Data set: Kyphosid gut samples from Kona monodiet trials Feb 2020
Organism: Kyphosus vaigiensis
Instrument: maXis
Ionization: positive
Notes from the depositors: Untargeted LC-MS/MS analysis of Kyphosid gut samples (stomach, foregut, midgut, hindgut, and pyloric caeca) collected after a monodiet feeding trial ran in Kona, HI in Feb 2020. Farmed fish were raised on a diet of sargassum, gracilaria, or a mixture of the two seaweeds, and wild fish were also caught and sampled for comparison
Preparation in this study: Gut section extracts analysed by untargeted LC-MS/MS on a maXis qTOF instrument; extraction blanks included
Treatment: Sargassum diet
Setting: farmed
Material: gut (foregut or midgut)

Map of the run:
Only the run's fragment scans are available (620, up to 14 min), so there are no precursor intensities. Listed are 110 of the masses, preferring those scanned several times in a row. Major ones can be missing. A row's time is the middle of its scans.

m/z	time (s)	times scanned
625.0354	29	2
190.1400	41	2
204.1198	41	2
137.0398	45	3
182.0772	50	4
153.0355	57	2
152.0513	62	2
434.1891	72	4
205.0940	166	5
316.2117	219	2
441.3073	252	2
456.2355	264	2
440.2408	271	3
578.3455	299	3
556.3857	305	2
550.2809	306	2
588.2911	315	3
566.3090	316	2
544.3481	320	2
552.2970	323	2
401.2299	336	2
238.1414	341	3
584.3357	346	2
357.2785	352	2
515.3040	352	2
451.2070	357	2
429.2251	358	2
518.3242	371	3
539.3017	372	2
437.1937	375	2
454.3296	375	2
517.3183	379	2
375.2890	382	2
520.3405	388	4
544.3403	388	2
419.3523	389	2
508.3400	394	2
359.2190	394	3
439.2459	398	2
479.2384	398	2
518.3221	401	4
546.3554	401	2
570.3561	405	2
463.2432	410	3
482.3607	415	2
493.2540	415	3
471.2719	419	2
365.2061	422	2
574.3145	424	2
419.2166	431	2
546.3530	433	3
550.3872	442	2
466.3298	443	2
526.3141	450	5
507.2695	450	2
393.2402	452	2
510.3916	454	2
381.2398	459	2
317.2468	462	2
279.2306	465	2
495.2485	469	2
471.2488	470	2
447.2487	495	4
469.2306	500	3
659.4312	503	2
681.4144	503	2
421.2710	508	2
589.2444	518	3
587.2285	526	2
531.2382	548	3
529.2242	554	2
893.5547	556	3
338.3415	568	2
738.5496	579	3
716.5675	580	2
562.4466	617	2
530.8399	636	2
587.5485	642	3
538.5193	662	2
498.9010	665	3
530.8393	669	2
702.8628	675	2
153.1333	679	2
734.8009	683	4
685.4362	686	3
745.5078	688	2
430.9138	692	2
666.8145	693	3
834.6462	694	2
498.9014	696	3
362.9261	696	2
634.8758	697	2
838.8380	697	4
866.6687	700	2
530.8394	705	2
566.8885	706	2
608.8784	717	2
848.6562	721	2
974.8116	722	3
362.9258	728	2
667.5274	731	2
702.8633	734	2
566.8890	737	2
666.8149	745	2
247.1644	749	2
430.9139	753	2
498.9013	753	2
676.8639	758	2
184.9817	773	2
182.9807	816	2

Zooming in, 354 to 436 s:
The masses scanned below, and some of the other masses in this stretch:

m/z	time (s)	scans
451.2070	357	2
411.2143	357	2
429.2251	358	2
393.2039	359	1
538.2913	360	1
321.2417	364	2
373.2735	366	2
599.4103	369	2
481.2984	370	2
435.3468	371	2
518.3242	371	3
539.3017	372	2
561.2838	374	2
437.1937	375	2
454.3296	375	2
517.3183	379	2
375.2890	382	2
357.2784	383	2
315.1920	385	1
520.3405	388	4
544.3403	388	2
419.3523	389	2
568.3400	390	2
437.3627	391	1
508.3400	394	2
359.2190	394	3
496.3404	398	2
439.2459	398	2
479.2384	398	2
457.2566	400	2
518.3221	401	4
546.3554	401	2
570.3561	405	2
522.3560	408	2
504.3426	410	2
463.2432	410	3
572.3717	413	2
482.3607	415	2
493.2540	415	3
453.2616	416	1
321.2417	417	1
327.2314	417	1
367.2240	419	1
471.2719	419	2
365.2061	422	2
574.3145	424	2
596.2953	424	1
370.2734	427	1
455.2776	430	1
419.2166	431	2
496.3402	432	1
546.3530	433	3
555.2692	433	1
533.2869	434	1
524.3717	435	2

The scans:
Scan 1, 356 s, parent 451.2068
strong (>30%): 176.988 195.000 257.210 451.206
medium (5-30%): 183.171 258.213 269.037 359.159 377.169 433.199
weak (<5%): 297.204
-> The ion is C18H37NaO9P+. This ion alone may not settle the call.

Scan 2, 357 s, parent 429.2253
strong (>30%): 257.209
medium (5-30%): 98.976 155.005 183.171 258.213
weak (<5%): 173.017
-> Ion formula probably C18H38O9P+. This scan alone may not settle the call.

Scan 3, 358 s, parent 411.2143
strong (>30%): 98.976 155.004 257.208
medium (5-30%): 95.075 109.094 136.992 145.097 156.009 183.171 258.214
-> A weak lead: LPG 12:0, C18H37O9P, [M+H-H2O]+.

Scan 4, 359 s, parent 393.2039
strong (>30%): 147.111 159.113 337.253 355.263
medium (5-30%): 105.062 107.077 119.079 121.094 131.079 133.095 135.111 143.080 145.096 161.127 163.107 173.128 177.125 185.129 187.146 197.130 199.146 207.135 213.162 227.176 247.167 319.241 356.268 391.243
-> Small ions: 163.107 C6H15N2O3+.

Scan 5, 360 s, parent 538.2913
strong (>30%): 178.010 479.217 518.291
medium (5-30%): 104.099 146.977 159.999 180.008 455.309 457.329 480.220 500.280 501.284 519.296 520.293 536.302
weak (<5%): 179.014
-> Likely formula C26H46NO7P ([M+Na]+, ion C26H46NNaO7P+). This scan alone may not settle the call. (p = 0.71).
Peak assignments: m/z 479.217 C23H37NaO7P+ (C3H9N lost); m/z 500.280 C25H43NO7P+ (CH3Na lost)

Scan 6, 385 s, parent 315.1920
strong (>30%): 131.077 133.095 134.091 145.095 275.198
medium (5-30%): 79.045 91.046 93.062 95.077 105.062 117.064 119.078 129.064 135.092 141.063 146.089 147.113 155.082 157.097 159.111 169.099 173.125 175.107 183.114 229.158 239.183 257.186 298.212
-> Ion formula probably C18H28NaO3+. This ion alone may not settle the call. Much of the strong signal is not assigned to this ion.

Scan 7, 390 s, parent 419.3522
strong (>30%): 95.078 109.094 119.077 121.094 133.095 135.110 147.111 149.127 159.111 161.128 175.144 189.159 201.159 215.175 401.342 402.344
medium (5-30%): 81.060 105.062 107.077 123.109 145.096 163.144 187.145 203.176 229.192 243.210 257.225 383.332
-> Likely formula C27H46O3 ([M+H]+, ion C27H47O3+). Much of the strong signal is not assigned to this ion.

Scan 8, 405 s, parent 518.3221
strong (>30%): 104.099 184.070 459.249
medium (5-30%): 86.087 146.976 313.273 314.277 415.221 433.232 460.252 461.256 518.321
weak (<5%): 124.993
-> A weak lead: LPC 16:0, C24H50NO7P, [M+Na]+.

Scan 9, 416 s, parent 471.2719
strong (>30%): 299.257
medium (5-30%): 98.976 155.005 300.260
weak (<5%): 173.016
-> A weak lead: LPG 15:0, C21H43O9P, [M+H]+. This ion alone may not settle the call. (p = 0.53).
Peak assignments: m/z 299.257 C18H35O3+ (C3H9O6P lost)

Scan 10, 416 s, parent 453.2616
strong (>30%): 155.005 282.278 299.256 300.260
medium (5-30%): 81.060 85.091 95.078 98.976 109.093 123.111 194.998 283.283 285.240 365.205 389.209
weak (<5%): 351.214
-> Ion formula probably C21H42O8P+. This ion alone may not settle the call.

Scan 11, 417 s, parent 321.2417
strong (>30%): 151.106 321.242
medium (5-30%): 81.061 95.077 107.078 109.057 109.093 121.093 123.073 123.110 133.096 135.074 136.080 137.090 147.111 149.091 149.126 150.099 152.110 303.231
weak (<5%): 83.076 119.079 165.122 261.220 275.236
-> The ion is C20H33O3+. This scan alone may not settle the call. Much of the strong signal is not assigned to this ion.

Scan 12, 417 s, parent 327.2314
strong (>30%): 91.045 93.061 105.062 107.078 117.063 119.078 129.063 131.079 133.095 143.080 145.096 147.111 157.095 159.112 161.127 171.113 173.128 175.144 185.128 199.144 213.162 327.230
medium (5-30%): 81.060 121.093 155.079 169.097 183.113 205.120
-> The ion is C22H31O2+. Much of the strong signal is not assigned to this ion.

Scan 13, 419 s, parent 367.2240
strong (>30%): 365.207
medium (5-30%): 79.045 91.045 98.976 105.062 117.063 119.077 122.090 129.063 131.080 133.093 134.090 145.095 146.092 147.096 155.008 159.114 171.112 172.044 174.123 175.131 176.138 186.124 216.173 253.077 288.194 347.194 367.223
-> Ion formula probably C22H32NaO3+. This scan alone may not settle the call. Much of the strong signal is not assigned to this ion.

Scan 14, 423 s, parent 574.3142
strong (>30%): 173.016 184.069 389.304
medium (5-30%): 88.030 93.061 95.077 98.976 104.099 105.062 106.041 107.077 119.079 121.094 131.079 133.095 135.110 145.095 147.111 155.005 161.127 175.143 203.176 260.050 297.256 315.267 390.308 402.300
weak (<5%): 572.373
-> Likely the lipid LPS 22:4 (C28H48NO9P, [M+H]+). (p = 0.86).
Peak assignments: m/z 88.030 C7H4+•; m/z 315.267 C22H35O+; m/z 389.304 C25H41O3+ (C3H8NO6P lost); m/z 402.300 C25H40NO3+ (C3H9O6P lost)

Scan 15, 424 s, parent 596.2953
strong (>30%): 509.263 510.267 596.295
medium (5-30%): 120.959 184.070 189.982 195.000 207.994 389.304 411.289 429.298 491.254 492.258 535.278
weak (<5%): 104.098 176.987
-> Comes out with scan 14, and together they fit one molecule, C28H48NO9P, as [M+H]+ there and [M+Na]+ here. A weak lead: LPS 22:4, C28H48NO9P, [M+Na]+. (p = 0.56).
Peak assignments: m/z 509.263 C25H43NaO7P+ (C3H5NO2 lost); m/z 535.278 C27H45NaO7P+ (CH3NO2 lost); m/z 596.295 precursor

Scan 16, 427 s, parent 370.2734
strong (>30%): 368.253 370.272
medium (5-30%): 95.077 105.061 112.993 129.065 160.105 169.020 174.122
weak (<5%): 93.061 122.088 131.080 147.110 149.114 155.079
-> Ion formula probably C24H36NO2+. This scan alone may not settle the call.

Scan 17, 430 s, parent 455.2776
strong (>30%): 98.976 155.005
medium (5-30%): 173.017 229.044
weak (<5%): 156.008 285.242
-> Likely formula C21H43O8P ([M+H]+, ion C21H44O8P+). (p = 0.89). Class: Glycerophospholipids. This scan alone may not settle the call.
Peak assignments: m/z 285.242 C17H33O3+ (C4H11O5P lost)

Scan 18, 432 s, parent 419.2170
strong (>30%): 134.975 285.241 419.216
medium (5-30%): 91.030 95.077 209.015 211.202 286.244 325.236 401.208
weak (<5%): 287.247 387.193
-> Likely formula C18H37O7P ([M+Na]+, ion C18H37NaO7P+). (p = 0.77). Class: Glycerophospholipids. This scan alone may not settle the call.
Structure candidates for C18H37O7P [M+Na]+, most likely first: CCCCCCCCCCCCCC(=O)OCC(O)COP(=O)(O)OC (in silico) (12%); CCCCCCCCCCCCCC(=O)OC(CO)COP(=O)(O)OC (in silico) (3%); something else (85%)
Peak assignments: m/z 285.241 C17H33O3+ (CH4NaO4P lost); m/z 325.236 C17H34NaO4+ (CH3O3P lost); m/z 387.193 C17H33NaO6P+ (CH4O lost); m/z 401.208 C18H35NaO6P+ (H2O lost); m/z 419.216 precursor

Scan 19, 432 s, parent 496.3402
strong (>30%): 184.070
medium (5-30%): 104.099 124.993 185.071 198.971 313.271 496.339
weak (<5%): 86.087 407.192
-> The ion is C24H51NO7P+.

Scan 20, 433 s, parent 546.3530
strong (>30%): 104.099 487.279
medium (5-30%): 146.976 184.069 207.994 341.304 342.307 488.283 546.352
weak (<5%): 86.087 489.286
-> A weak lead: LPC 18:0, C26H54NO7P, [M+Na]+. (p = 0.69).
Peak assignments: m/z 341.304 C21H41O3+; m/z 487.279 C23H45NaO7P+ (C3H9N lost); m/z 546.352 precursor

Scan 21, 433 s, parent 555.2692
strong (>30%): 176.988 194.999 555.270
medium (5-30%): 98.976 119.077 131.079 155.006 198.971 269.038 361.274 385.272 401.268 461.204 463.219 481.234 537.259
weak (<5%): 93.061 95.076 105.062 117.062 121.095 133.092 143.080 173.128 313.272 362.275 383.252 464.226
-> Likely the lipid LPG 20:4 (C26H45O9P, [M+Na]+). (p = 0.84).
Peak assignments: m/z 313.272 C19H37O3+; m/z 361.274 C23H37O3+ (C3H8NaO6P lost); m/z 463.219 C23H37NaO6P+ (C3H8O3 lost); m/z 537.259 C26H43NaO8P+ (H2O lost); m/z 555.270 precursor

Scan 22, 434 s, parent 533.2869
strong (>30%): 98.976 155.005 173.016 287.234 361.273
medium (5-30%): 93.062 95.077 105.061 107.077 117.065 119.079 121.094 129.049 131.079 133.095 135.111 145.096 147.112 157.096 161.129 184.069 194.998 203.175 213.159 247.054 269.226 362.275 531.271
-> Elutes with scan 21, and together they fit one molecule, C26H45O9P, as [M+Na]+ there and [M+H]+ here. That would make the ion C26H46O9P+.

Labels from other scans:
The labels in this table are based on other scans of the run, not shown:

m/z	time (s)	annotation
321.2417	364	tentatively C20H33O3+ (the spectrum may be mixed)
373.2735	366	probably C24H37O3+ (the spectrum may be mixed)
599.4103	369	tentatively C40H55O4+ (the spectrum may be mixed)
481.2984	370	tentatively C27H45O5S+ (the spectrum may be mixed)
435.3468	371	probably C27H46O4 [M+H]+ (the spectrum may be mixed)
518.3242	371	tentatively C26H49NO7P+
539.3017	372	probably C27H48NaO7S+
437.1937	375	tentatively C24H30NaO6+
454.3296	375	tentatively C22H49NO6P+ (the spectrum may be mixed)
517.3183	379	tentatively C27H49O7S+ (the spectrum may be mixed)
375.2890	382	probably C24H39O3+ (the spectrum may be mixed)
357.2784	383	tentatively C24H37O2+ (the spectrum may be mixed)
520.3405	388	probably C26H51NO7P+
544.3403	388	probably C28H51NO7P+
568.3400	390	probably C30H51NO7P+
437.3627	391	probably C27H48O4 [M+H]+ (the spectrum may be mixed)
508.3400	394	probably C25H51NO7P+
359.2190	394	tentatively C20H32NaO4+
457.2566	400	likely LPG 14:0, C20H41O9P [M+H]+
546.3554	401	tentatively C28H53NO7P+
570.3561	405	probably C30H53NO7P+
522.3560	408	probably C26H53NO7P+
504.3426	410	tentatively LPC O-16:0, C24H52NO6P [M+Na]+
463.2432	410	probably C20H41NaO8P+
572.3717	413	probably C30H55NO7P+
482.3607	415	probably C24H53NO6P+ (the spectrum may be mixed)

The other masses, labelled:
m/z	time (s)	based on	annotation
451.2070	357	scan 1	probably C18H37NaO9P+
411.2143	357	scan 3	tentatively LPG 12:0, C18H37O9P [M+H-H2O]+
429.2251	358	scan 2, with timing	probably [M+H]+ of the molecule that gives 411.2143 (tentatively LPG 12:0)
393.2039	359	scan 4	not assigned
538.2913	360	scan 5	probably C26H46NO7P [M+Na]+
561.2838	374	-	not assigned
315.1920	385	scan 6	tentatively C18H28NaO3+ (the spectrum may be mixed)
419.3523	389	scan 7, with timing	probably [M+H-H2O]+ of the molecule that gives 437.3627 (C27H48O4)
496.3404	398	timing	probably [M+H]+ of the molecule that gives 518.3221 (tentatively LPC 16:0)
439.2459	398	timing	probably [M+H-H2O]+ of the molecule that gives 457.2566 (likely LPG 14:0)
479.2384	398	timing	probably [M+Na]+ of the molecule that gives 457.2566 (likely LPG 14:0)
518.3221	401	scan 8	tentatively LPC 16:0, C24H50NO7P [M+Na]+
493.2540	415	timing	probably [M+Na]+ of the molecule that gives 471.2719 (tentatively LPG 15:0)
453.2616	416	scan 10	tentatively C21H42O8P+
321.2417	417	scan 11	probably C20H33O3+ (the spectrum may be mixed)
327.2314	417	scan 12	probably C22H31O2+ (the spectrum may be mixed)
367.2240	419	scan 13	tentatively C22H32NaO3+ (the spectrum may be mixed)
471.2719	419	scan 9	tentatively LPG 15:0, C21H43O9P [M+H]+
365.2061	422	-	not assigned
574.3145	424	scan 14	likely LPS 22:4, C28H48NO9P [M+H]+
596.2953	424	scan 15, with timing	probably [M+Na]+ of the molecule that gives 574.3145 (likely LPS 22:4)
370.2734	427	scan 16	tentatively C24H36NO2+
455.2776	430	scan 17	probably C21H43O8P [M+H]+
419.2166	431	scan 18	probably C18H37O7P [M+Na]+
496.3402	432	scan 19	probably C24H51NO7P+
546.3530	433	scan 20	tentatively LPC 18:0, C26H54NO7P [M+Na]+
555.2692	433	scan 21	likely LPG 20:4, C26H45O9P [M+Na]+
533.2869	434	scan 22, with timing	probably [M+H]+ of the molecule that gives 555.2692 (likely LPG 20:4)
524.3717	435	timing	probably [M+H]+ of the molecule that gives 546.3530 (tentatively LPC 18:0)

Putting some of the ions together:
- At 357 s, 2 masses probably come from one molecule, tentatively LPG 12:0 (C18H37O9P): 411.2143 [M+H-H2O]+ and 429.2251 [M+H]+.
- At 391 s, 2 masses probably come from one molecule, C27H48O4: 437.3627 [M+H]+ and 419.3523 [M+H-H2O]+.
- At 400 s, 3 masses probably come from one molecule, likely LPG 14:0 (C20H41O9P): 457.2566 [M+H]+, 479.2384 [M+Na]+ and 439.2459 [M+H-H2O]+.
- At 401 s, 2 masses probably come from one molecule, tentatively LPC 16:0 (C24H50NO7P): 518.3221 [M+Na]+ and 496.3404 [M+H]+.
- At 419 s, 2 masses probably come from one molecule, tentatively LPG 15:0 (C21H43O9P): 471.2719 [M+H]+ and 493.2540 [M+Na]+.
- At 424 s, 2 masses probably come from one molecule, likely LPS 22:4 (C28H48NO9P): 574.3145 [M+H]+ and 596.2953 [M+Na]+.
- At 433 s, 2 masses probably come from one molecule, tentatively LPC 18:0 (C26H54NO7P): 546.3530 [M+Na]+ and 524.3717 [M+H]+.
- At 433 s, 2 masses probably come from one molecule, likely LPG 20:4 (C26H45O9P): 555.2692 [M+Na]+ and 533.2869 [M+H]+.